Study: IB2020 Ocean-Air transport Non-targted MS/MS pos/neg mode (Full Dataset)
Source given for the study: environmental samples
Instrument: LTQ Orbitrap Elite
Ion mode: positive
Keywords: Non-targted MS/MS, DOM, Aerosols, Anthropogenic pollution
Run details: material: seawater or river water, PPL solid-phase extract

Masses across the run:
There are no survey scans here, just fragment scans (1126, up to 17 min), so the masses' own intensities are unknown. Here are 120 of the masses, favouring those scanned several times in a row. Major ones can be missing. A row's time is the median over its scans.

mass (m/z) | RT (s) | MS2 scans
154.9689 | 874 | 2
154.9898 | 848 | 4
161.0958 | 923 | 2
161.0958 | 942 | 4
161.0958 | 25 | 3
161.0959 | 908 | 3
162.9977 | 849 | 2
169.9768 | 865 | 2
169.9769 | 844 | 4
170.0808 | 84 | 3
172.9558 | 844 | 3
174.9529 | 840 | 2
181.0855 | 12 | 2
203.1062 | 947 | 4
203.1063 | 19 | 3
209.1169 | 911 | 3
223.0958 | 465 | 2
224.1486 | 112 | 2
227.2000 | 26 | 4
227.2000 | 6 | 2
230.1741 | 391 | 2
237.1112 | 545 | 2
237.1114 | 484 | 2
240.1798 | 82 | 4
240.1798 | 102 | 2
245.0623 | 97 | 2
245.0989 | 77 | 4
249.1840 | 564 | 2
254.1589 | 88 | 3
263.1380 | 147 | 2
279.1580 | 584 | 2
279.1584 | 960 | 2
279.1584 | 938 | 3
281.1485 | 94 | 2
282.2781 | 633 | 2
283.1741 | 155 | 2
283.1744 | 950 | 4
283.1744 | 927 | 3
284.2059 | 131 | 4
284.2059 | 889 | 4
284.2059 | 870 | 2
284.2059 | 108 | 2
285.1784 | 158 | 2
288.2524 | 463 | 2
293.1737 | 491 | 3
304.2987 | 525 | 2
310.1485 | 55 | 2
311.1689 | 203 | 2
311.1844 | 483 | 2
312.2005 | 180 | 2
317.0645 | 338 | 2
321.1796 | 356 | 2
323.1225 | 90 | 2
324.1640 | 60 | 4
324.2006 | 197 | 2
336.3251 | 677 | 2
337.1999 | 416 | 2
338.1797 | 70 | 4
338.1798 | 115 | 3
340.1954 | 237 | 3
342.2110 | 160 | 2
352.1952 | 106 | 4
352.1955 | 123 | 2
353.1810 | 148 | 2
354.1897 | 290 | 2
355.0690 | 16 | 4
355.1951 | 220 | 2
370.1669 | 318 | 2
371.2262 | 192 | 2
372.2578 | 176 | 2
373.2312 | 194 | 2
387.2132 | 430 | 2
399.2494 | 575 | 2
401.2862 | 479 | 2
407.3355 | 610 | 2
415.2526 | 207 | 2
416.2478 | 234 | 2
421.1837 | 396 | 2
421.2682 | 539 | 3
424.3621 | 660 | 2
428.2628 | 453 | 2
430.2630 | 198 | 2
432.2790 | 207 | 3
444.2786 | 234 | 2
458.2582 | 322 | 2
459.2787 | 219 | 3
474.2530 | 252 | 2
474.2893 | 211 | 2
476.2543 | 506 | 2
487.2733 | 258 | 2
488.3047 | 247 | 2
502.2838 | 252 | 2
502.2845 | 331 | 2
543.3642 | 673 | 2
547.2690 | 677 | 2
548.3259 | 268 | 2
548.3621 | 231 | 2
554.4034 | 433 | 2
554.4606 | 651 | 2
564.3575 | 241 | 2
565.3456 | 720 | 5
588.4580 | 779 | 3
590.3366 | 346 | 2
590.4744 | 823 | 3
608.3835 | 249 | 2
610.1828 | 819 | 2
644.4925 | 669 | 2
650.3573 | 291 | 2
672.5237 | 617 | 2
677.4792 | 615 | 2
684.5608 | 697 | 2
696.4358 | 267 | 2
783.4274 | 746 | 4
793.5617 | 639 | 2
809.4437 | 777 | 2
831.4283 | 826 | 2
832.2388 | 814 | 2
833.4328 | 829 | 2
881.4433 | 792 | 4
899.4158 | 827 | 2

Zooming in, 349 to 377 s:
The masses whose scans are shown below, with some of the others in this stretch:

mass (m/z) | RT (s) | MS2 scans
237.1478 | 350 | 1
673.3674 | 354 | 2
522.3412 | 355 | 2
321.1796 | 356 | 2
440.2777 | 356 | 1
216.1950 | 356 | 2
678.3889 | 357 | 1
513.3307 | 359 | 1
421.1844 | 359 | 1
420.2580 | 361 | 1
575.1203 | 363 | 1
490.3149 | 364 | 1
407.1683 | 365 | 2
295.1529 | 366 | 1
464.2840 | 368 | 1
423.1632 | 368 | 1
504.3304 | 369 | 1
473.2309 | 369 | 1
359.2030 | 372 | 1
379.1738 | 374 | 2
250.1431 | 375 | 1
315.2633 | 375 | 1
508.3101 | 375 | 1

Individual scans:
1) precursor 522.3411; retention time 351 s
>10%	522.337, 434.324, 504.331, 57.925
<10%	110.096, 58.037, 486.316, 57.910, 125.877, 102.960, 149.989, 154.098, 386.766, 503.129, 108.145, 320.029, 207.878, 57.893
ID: Composition C29H48NO7+; not identified further. A better scan would help confirm this.

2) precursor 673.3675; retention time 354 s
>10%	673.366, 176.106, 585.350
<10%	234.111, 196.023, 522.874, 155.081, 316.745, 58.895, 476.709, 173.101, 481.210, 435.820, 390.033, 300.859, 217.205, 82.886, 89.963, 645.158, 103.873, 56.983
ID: Tentative formulas, best first: C36H53N2O10+ 0.11.

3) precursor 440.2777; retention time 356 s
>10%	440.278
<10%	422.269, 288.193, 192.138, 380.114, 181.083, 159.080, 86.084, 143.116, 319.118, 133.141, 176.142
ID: Best ion formula, uncertain: C27H38NO4+.

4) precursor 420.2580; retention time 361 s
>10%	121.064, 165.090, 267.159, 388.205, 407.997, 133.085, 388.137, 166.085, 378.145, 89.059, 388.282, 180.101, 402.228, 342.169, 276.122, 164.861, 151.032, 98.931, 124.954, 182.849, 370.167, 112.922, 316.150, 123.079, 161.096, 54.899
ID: Best ion formula, uncertain: C20H38NO8+.

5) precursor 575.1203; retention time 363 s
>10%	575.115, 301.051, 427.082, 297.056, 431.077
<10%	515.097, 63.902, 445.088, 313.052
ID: Likely formula C21H28O17 ([M+Na]+, ion C21H28NaO17+).

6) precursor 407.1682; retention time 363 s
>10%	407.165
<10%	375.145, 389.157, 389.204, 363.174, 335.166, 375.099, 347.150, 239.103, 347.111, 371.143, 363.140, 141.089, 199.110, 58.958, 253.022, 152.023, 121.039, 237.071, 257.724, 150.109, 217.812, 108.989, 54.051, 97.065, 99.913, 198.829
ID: Composition C21H27O8+; not identified further. A better scan would help confirm this.

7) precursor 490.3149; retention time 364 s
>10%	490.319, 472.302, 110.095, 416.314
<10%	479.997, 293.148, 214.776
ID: Tentative formulas, best first: C28H44NO6+ 0.96. The first would be C28H43NO6 as [M+H]+. Precursor loses H2O to 472.302, C2H2O3 to 416.314. Small ions: 110.095 C7H12N+.

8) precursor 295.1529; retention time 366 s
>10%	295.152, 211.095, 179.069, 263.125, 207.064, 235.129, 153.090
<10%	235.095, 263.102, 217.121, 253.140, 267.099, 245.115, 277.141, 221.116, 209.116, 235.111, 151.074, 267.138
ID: Likely formula C16H22O5 ([M+H]+, ion C16H23O5+).

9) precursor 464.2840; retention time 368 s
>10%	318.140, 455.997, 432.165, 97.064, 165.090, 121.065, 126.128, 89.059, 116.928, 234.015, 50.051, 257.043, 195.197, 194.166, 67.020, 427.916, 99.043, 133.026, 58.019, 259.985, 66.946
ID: Composition C22H42NO9+; not identified further. A better scan would help confirm this.

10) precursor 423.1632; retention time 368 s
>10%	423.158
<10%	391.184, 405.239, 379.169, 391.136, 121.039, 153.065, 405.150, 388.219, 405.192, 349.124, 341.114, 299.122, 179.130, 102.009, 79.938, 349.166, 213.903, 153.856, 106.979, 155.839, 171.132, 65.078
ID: Precursor loses H2O to 405.150, CH4O to 391.136. Small ions: 153.065 C7H9N2O2+.

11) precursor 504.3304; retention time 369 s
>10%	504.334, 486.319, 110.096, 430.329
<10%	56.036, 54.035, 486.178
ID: Precursor loses H2O to 486.319, C2H2O3 to 430.329. Small ions: 110.096 C7H12N+.

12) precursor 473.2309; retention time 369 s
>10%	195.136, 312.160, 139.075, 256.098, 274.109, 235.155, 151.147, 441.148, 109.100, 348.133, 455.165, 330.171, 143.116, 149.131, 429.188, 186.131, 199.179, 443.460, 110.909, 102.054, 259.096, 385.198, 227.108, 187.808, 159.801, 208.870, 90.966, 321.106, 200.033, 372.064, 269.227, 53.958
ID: Small ions: 151.147 C11H19+, 149.131 C11H17+, 139.075 C8H11O2+, 109.100 C8H13+.

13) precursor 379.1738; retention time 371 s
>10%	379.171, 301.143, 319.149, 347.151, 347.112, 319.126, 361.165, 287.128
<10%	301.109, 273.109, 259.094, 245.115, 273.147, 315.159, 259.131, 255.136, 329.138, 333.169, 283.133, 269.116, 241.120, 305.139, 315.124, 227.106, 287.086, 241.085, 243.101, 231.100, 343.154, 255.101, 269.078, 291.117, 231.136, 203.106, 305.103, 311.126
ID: Composition C20H27O7+; not identified further. A better scan would help confirm this.

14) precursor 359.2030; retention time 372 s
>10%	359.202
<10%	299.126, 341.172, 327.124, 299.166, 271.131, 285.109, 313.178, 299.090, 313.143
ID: Composition C14H27N6O5+; not identified further. A better scan would help confirm this.

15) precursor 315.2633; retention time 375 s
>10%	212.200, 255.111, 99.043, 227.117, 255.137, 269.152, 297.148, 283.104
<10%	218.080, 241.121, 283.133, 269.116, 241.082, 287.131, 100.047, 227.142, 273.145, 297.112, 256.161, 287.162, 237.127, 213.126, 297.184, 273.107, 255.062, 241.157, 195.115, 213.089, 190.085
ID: Best ion formula, uncertain: C17H35N2O3+. A better scan would help confirm this.

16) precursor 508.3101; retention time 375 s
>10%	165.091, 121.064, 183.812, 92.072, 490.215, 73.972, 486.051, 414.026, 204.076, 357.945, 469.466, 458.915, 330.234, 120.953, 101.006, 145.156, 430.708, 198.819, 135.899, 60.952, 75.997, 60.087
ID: Composition C24H46NO10+; not identified further. A better scan would help confirm this.

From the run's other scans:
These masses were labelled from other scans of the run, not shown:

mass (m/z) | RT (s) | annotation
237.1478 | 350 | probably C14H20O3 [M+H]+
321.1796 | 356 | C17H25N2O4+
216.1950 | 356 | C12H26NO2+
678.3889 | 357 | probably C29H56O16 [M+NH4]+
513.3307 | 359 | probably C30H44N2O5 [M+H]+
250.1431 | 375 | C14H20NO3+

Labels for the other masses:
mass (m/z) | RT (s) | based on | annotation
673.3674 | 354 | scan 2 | unassigned
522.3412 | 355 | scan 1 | probably C29H48NO7+
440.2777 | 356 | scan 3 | tentatively C27H38NO4+
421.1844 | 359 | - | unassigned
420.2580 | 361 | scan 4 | tentatively C20H38NO8+
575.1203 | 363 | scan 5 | probably C21H28O17 [M+Na]+
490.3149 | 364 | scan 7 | unassigned
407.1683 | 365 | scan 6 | probably C21H27O8+
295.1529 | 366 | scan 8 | probably C16H22O5 [M+H]+
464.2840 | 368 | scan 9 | probably C22H42NO9+
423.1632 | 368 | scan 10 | unassigned
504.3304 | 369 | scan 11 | unassigned
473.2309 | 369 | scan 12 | unassigned
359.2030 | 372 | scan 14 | probably C14H27N6O5+
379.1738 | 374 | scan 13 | probably C20H27O7+
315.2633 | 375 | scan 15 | tentatively C17H35N2O3+
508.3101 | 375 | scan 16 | probably C24H46NO10+